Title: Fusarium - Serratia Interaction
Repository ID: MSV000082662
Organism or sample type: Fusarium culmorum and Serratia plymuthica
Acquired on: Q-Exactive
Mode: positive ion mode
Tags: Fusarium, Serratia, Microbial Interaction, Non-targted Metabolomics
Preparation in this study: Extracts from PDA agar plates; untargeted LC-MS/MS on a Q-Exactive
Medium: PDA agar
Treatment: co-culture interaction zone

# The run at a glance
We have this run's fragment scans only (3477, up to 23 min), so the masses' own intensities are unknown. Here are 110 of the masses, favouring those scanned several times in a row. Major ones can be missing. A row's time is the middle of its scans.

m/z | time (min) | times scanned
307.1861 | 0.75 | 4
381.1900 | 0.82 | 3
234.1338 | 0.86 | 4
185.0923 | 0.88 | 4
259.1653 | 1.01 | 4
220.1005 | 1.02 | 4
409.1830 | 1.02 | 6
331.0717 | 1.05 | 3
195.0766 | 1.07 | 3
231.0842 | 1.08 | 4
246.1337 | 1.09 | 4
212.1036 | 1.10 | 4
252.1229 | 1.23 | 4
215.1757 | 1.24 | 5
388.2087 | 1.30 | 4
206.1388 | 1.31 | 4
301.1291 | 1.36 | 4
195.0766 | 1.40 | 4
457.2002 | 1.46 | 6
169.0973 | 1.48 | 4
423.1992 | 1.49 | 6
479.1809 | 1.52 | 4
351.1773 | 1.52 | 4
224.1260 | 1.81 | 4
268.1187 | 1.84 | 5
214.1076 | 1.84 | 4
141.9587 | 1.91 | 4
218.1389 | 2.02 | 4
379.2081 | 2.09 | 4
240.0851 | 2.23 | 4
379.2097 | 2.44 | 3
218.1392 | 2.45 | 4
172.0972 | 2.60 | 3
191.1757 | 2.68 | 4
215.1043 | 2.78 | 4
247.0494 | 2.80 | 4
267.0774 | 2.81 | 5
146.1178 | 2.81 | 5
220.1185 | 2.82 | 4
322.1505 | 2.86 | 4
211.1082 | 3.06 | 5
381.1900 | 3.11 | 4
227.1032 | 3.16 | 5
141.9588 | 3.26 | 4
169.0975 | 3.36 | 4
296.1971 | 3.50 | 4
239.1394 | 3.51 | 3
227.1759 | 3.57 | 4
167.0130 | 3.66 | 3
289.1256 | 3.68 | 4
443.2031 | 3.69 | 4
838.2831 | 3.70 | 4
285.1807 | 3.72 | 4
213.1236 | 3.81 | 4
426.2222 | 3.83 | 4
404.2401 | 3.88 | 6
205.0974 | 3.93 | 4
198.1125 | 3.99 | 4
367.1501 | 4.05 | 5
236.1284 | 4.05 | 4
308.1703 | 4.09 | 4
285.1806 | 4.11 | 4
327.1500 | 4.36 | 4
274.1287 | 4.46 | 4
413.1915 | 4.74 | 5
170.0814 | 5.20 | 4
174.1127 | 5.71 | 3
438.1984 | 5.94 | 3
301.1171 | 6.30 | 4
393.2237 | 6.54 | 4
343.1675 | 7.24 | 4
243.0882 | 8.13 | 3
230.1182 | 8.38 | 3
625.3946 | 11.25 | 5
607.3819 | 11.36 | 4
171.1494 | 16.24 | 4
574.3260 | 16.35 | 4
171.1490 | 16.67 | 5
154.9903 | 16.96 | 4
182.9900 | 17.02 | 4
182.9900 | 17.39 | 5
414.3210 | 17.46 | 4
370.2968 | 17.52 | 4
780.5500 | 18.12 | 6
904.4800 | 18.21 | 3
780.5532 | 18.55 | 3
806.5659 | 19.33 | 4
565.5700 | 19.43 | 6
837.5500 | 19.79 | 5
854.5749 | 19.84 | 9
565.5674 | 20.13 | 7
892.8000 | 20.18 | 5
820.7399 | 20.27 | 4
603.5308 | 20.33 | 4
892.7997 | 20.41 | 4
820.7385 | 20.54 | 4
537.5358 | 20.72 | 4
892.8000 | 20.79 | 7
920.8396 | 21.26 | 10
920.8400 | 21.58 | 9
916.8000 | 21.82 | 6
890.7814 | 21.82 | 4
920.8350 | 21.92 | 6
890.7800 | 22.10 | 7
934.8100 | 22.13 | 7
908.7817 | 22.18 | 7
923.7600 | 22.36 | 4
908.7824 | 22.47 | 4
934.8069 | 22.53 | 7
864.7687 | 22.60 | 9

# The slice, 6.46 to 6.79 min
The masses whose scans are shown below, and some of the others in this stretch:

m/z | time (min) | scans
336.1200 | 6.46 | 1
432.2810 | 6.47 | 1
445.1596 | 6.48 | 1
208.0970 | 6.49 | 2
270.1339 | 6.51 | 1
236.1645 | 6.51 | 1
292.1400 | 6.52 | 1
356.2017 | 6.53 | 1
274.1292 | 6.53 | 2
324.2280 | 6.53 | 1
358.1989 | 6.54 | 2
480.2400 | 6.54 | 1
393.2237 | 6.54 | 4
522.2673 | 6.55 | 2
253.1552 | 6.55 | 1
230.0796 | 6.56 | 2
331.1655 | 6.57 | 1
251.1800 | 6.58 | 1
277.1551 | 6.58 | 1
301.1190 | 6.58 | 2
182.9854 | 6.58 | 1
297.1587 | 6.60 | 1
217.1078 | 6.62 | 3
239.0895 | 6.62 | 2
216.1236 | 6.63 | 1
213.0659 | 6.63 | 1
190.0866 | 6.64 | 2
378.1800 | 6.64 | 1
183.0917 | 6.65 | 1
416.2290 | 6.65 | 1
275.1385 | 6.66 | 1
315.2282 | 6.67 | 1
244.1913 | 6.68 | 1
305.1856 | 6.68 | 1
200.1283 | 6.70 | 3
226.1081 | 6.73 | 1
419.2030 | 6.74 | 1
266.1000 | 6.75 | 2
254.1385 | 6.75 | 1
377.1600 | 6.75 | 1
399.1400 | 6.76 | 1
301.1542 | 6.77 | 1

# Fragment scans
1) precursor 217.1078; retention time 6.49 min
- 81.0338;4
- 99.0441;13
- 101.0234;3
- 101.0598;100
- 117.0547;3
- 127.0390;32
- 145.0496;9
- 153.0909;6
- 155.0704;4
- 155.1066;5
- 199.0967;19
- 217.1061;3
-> Tentative composition C10H17O5+. Confidence 0.51.
Fragment ions: 81.0338 C5H5O+; 99.0441 C5H7O2+; 101.0598 C5H9O2+; 127.0390 C6H7O3+ (loss of C4H10O2); 145.0496 C6H9O4+ (loss of C4H8O); 153.0909 C9H13O2+ (loss of CH2O2 + H2O); 155.0704 C8H11O3+ (loss of C2H6O2); 155.1066 C9H15O2+ (loss of CH2O3); 199.0967 C10H15O4+ (loss of H2O); 217.1061 precursor

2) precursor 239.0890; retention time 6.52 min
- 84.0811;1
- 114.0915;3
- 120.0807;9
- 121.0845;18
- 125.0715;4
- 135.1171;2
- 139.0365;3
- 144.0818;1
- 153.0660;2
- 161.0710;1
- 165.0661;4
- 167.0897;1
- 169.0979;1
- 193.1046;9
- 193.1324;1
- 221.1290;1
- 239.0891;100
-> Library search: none. No formula scored well. Small ions: 120.0807 C8H10N+. Often a marker: 120.0807 (phenylalanine immonium); isomers are possible.

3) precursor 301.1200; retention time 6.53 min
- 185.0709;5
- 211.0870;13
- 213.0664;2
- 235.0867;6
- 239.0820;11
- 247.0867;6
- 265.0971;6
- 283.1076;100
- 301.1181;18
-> [M+H]+ of C16H16N2O4; best candidate, uncertain: 3,4,5-trihydroxy-1-(9H-pyrido[3,4-b]indol-1-yl)pentan-1-one, O=C(CC(O)C(O)CO)c1nccc2c1[nH]c1ccccc12. Confidence 0.64. Likely class: Harmala alkaloids.
Ranked candidates for C16H16N2O4 [M+H]+: 3,4,5-trihydroxy-1-(9H-pyrido[3,4-b]indol-1-yl)pentan-1-one, O=C(CC(O)C(O)CO)c1nccc2c1[nH]c1ccccc12 0.64; 3,4,5-trihydroxy-2-(9H-pyrido[3,4-b]indol-1-yl)pentanal, O=CC(c1nccc2c1[nH]c1ccccc12)C(O)C(O)CO 0.03; none of these 0.33
Fragment ions: 185.0709 C11H9N2O+; 211.0870 C13H11N2O+ (loss of C3H6O3); 235.0867 C15H11N2O+; 239.0820 C14H11N2O2+ (loss of C2H6O2); 247.0867 C16H11N2O+ (loss of 3 H2O); 265.0971 C16H13N2O2+ (loss of 2 H2O); 283.1076 C16H15N2O3+ (loss of H2O); 301.1181 precursor

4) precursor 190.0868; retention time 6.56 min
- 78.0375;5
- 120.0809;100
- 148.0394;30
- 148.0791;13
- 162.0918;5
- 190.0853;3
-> Composition C11H12NO2+; not identified further. Confidence 1.00. Likely class: Carboxylic acids and derivatives.
Fragment ions: 120.0809 C8H10N+ (loss of C3H2O2); 148.0394 C8H6NO2+ (loss of C3H6); 162.0918 C10H12NO+ (loss of CO); 190.0853 precursor

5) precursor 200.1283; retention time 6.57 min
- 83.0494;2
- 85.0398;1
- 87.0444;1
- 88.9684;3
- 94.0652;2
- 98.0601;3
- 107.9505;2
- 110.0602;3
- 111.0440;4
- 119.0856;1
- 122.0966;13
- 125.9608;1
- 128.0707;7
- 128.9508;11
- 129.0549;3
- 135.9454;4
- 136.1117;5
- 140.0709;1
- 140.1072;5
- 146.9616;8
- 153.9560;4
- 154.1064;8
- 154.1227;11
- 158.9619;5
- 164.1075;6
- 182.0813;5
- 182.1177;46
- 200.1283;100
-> Composition C10H18NO3+; not identified further. Confidence 0.97.
Fragment ions: 83.0494 C5H7O+; 94.0652 C6H8N+; 98.0601 C5H8NO+; 110.0602 C6H8NO+ (loss of C4H10O2); 111.0440 C6H7O2+ (loss of C4H11NO); 122.0966 C8H12N+ (loss of C2H6O3); 128.0707 C6H10NO2+ (loss of C4H8O); 129.0549 C6H9O3+ (loss of C4H9N); 136.1117 C9H14N+ (loss of CH2O2 + H2O); 140.1072 C8H14NO+ (loss of C2H4O2); 154.1227 C9H16NO+ (loss of CH2O2); 164.1075 C10H14NO+ (loss of 2 H2O); 182.1177 C10H16NO2+ (loss of H2O); 200.1283 precursor

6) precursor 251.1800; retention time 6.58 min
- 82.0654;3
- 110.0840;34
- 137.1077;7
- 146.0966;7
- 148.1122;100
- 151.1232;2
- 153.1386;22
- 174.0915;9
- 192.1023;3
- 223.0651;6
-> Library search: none. No formula scored well.

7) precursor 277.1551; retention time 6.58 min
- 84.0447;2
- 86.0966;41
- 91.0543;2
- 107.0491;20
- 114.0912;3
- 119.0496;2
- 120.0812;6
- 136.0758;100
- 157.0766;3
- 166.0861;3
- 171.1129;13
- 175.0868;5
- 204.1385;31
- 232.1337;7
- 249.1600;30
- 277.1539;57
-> Formula C15H20N2O3, ion [M+H]+. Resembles Cyclo(Tyr-Leu) (CC(C)CC1NC(=O)C(Cc2ccc(O)cc2)NC1=O) but not peak for peak; possibly an isomer. Class: Carboxylic acids and derivatives.
Fragment ions: 86.0966 C5H12N+; 91.0543 C7H7+; 107.0491 C7H7O+; 114.0912 C6H12NO+; 119.0496 C8H7O+; 136.0758 C8H10NO+; 171.1129 C8H15N2O2+; 204.1385 C13H18NO+ (loss of C2H3NO2); 232.1337 C14H18NO2+ (loss of CH3NO); 249.1600 C14H21N2O2+ (loss of CO); 277.1539 precursor

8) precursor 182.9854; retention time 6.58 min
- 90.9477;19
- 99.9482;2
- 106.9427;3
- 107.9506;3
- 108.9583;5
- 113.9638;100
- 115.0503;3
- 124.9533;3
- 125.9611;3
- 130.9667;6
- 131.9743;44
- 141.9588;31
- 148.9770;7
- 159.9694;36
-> Reads as inorganic or metal-containing ion. Confidence 0.80.

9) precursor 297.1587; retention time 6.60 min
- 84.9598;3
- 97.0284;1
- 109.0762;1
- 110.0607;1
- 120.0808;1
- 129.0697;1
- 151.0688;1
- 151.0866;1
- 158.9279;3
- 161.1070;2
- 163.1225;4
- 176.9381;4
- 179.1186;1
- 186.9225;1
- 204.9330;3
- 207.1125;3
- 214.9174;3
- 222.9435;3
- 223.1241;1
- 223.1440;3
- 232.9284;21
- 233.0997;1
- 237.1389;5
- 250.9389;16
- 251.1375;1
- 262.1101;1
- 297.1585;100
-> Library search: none. No formula scored well. Small ions: 163.1225 C10H15N2+, 161.1070 C10H13N2+, 129.0697 C10H9+.

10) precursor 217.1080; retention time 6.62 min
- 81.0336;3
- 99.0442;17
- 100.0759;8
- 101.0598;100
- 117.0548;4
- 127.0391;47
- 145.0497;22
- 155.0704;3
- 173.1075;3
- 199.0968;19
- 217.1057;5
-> Tentative composition C10H17O5+. Confidence 0.51.
Fragment ions: 99.0442 C5H7O2+; 101.0598 C5H9O2+; 117.0548 C5H9O3+; 127.0391 C6H7O3+ (loss of C4H10O2); 145.0497 C6H9O4+ (loss of C4H8O); 199.0968 C10H15O4+ (loss of H2O); 217.1057 precursor

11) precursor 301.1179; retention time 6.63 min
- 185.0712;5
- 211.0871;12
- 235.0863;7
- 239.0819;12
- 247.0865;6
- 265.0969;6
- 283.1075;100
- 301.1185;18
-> [M+H]+ of C16H16N2O4; best candidate, uncertain: 3,4,5-trihydroxy-1-(9H-pyrido[3,4-b]indol-1-yl)pentan-1-one, O=C(CC(O)C(O)CO)c1nccc2c1[nH]c1ccccc12. Confidence 0.64. Likely class: Harmala alkaloids.
Ranked candidates for C16H16N2O4 [M+H]+: 3,4,5-trihydroxy-1-(9H-pyrido[3,4-b]indol-1-yl)pentan-1-one, O=C(CC(O)C(O)CO)c1nccc2c1[nH]c1ccccc12 0.64; 3,4,5-trihydroxy-2-(9H-pyrido[3,4-b]indol-1-yl)pentanal, O=CC(c1nccc2c1[nH]c1ccccc12)C(O)C(O)CO 0.03; none of these 0.33
Fragment ions: 185.0712 C11H9N2O+; 211.0871 C13H11N2O+ (loss of C3H6O3); 235.0863 C15H11N2O+; 239.0819 C14H11N2O2+ (loss of C2H6O2); 247.0865 C16H11N2O+ (loss of 3 H2O); 265.0969 C16H13N2O2+ (loss of 2 H2O); 283.1075 C16H15N2O3+ (loss of H2O); 301.1185 precursor

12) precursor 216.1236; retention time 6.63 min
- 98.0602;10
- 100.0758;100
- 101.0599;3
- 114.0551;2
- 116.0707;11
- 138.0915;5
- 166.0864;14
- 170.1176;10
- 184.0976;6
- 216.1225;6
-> Composition C10H18NO4+; not identified further. Confidence 0.99.
Fragment ions: 98.0602 C5H8NO+; 100.0758 C5H10NO+; 116.0707 C5H10NO2+; 138.0915 C8H12NO+ (loss of C2H6O3); 166.0864 C9H12NO2+; 170.1176 C9H16NO2+ (loss of CH2O2); 184.0976 C9H14NO3+ (loss of CH4O); 216.1225 precursor

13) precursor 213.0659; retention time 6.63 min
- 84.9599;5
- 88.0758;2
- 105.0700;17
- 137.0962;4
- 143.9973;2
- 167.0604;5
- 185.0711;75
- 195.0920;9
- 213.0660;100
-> Likely formula C12H8N2O2 ([M+H]+, ion C12H9N2O2+). Confidence 0.98.
Ranked candidates for C12H8N2O2 [M+H]+: 9H-pyrido[3,4-b]indole-3-carboxylic acid, O=C(O)c1cc2c(cn1)[nH]c1ccccc12 0.18; 9H-Pyrido[3,4-b]indole-1-carboxylic acid, O=C(O)c1nccc2c1[nH]c1ccccc12 0.04; none of these 0.78
Fragment ions: 167.0604 C11H7N2+ (loss of CH2O2); 185.0711 C11H9N2O+ (loss of CO); 213.0660 precursor

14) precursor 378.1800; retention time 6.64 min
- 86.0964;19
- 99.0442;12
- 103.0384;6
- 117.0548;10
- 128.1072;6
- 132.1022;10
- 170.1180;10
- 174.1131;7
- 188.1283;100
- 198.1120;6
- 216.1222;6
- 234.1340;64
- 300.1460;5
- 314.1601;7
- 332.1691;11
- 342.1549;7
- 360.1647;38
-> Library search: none. No formula scored well. Small ions: 174.1131 C8H16NO3+, 170.1180 C9H16NO2+, 132.1022 C6H14NO2+, 128.1072 C7H14NO+, 117.0548 C5H9O3+, 103.0384 C4H7O3+, 99.0442 C5H7O2+, 86.0964 C5H12N+. Often a marker: 86.0964 (leucine or isoleucine immonium); isomers are possible.

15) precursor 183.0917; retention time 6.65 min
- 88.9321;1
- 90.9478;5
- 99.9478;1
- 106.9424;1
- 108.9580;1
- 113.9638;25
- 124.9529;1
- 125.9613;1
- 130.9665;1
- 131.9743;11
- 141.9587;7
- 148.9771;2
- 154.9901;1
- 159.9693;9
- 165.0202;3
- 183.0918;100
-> Reads as inorganic or metal-containing ion. Confidence 0.80.

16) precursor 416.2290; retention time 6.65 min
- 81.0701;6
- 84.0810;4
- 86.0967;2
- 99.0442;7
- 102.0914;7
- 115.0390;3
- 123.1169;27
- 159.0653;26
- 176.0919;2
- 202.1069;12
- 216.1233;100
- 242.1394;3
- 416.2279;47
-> Likely formula C20H33NO8 ([M+H]+, ion C20H34NO8+). Confidence 0.81.
Ranked candidates for C20H33NO8 [M+H]+: COC(=O)CCC(=O)OCCN1C(C)(C)CC(OC(=O)CCC(=O)O)CC1(C)C (in silico) 0.13; none of these 0.87
Fragment ions: 81.0701 C6H9+; 84.0810 C5H10N+; 99.0442 C5H7O2+; 102.0914 C5H12NO+; 123.1169 C9H15+; 159.0653 C7H11O4+; 202.1069 C9H16NO4+; 216.1233 C10H18NO4+; 416.2279 precursor

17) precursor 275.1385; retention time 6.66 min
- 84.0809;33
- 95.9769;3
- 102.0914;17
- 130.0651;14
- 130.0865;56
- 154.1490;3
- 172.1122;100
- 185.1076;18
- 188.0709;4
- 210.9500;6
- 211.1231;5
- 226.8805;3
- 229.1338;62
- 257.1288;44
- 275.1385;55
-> Likely formula C15H18N2O3 ([M+H]+, ion C15H19N2O3+). Confidence 0.97.
Ranked candidates for C15H18N2O3 [M+H]+: CC(C)C(NCC(=O)c1c[nH]c2ccccc12)C(=O)O (in silico) 0.12; none of these 0.88
Fragment ions: 84.0809 C5H10N+; 102.0914 C5H12NO+; 130.0651 C9H8N+; 130.0865 C6H12NO2+; 172.1122 C12H14N+; 185.1076 C12H13N2+ (loss of C3H6O3); 188.0709 C11H10NO2+ (loss of C4H9NO); 211.1231 C14H15N2+ (loss of CH2O2 + H2O); 229.1338 C14H17N2O+ (loss of CH2O2); 257.1288 C15H17N2O2+ (loss of H2O); 275.1385 precursor

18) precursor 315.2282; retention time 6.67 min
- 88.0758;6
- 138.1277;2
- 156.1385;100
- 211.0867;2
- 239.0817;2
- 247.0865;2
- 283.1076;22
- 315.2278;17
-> Likely formula C16H30N2O4 ([M+H]+, ion C16H31N2O4+). Confidence 0.71. Likely class: Carboxylic acids and derivatives.
Fragment ions: 88.0758 C4H10NO+; 156.1385 C9H18NO+; 315.2278 precursor

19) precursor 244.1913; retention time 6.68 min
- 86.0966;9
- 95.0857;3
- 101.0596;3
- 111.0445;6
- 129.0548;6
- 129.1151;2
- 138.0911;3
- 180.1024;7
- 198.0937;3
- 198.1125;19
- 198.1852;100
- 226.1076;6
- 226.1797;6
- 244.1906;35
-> Composition C13H26NO3+; not identified further. Confidence 0.99.
Fragment ions: 86.0966 C5H12N+; 111.0445 C6H7O2+; 129.0548 C6H9O3+; 198.1852 C12H24NO+ (loss of CH2O2); 226.1797 C13H24NO2+ (loss of H2O); 244.1906 precursor

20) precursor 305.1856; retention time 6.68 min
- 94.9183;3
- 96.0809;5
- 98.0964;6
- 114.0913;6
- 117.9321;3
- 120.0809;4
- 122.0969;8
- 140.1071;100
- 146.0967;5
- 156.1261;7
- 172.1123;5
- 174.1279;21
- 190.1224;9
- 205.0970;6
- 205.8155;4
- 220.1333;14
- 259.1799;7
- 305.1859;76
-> Likely formula C17H24N2O3 ([M+H]+, ion C17H25N2O3+). Confidence 0.85.
Ranked candidates for C17H24N2O3 [M+H]+: CC1CC(C)CN(C(=O)NC(Cc2ccccc2)C(=O)O)C1 0.44; CCC1CCCCN1C(=O)NC(Cc1ccccc1)C(=O)O 0.05; none of these 0.51
Fragment ions: 96.0809 C6H10N+; 98.0964 C6H12N+; 114.0913 C6H12NO+; 120.0809 C8H10N+; 122.0969 C8H12N+; 140.1071 C8H14NO+; 146.0967 C10H12N+; 172.1123 C12H14N+; 174.1279 C12H16N+; 190.1224 C12H16NO+; 205.0970 C11H13N2O2+; 220.1333 C13H18NO2+ (loss of C4H7NO); 259.1799 C16H23N2O+ (loss of CH2O2); 305.1859 precursor

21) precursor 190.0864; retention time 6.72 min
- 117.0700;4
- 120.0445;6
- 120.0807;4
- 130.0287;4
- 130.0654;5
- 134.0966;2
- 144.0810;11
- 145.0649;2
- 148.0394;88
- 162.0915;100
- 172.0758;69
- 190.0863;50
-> Likely formula C11H11NO2 ([M+H]+, ion C11H12NO2+). Confidence 0.70.
Ranked candidates for C11H11NO2 [M+H]+: 1-propylindole-2,3-dione, CCCN1C(=O)C(=O)c2ccccc21 0.16; 6-propan-2-yl-1H-indole-2,3-dione, CC(C)c1ccc2c(c1)NC(=O)C2=O 0.04; none of these 0.80
Fragment ions: 117.0700 C9H9+ (loss of C2H3NO2); 120.0445 C7H6NO+ (loss of C4H6O); 120.0807 C8H10N+ (loss of C3H2O2); 130.0654 C9H8N+ (loss of C2H4O2); 144.0810 C10H10N+ (loss of CH2O2); 148.0394 C8H6NO2+ (loss of C3H6); 162.0915 C10H12NO+ (loss of CO); 172.0758 C11H10NO+ (loss of H2O); 190.0863 precursor

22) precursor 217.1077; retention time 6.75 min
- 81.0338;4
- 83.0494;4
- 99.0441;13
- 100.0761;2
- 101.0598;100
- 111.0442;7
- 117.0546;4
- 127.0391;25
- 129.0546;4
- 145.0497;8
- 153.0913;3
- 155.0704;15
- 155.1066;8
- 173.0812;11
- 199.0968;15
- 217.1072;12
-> Tentative composition C10H17O5+. Confidence 0.51.
Fragment ions: 81.0338 C5H5O+; 83.0494 C5H7O+; 99.0441 C5H7O2+; 101.0598 C5H9O2+; 111.0442 C6H7O2+; 127.0391 C6H7O3+ (loss of C4H10O2); 145.0497 C6H9O4+ (loss of C4H8O); 155.0704 C8H11O3+ (loss of C2H6O2); 155.1066 C9H15O2+ (loss of CH2O3); 173.0812 C8H13O4+ (loss of C2H4O); 199.0968 C10H15O4+ (loss of H2O); 217.1072 precursor

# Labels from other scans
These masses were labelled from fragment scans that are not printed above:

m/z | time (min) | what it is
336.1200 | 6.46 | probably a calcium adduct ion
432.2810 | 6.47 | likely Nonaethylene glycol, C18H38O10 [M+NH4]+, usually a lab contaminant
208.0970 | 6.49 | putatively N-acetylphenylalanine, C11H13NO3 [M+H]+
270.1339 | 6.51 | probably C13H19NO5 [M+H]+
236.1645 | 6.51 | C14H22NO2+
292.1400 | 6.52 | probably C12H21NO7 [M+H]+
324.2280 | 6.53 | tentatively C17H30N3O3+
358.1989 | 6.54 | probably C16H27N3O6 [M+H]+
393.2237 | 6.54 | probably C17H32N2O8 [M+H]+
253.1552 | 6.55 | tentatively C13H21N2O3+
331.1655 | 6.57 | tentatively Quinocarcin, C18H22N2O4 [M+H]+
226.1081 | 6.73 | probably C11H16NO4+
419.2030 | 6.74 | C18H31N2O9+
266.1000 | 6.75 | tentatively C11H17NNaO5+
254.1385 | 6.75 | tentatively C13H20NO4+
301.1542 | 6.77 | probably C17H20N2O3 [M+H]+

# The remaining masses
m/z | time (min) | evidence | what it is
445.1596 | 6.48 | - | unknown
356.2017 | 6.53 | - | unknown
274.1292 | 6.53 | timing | probably [M+H-H2O]+ of the molecule that gives 292.1400 (C12H21NO7)
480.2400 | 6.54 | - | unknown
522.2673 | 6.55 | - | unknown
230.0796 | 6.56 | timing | probably [M+Na]+ of the molecule that gives 208.0970 (putatively N-acetylphenylalanine)
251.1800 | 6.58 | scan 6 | unknown
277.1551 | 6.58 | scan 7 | tentatively Cyclo(Tyr-Leu) or an isomer, C15H20N2O3 [M+H]+
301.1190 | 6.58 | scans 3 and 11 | tentatively 3,4,5-trihydroxy-1-(9H-pyrido[3,4-b]indol-1-yl)pentan-1-one, C16H16N2O4 [M+H]+
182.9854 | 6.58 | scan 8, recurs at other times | probably an inorganic or metal-containing ion (perhaps background, or a peak's tail)
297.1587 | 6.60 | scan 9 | unknown
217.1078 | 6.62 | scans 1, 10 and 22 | tentatively C10H17O5+
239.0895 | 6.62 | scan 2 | unknown
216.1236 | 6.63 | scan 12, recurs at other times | C10H18NO4+ (perhaps background, or a peak's tail)
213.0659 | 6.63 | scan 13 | probably C12H8N2O2 [M+H]+
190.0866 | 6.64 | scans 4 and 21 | probably C11H11NO2 [M+H]+
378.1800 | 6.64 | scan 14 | unknown
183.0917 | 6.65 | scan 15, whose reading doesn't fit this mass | unknown
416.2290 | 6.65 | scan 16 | probably C20H33NO8 [M+H]+
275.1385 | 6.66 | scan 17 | probably C15H18N2O3 [M+H]+
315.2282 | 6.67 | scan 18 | probably C16H30N2O4 [M+H]+
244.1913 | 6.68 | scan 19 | C13H26NO3+
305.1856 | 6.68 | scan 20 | probably C17H24N2O3 [M+H]+
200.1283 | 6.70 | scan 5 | C10H18NO3+
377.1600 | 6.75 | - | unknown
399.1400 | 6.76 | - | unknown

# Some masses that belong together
- At 6.49 min, 2 masses probably come from one molecule, putatively N-acetylphenylalanine (C11H13NO3): 208.0970 [M+H]+ and 230.0796 [M+Na]+.
- At 6.52 min, 2 masses probably come from one molecule, C12H21NO7: 292.1400 [M+H]+ and 274.1292 [M+H-H2O]+.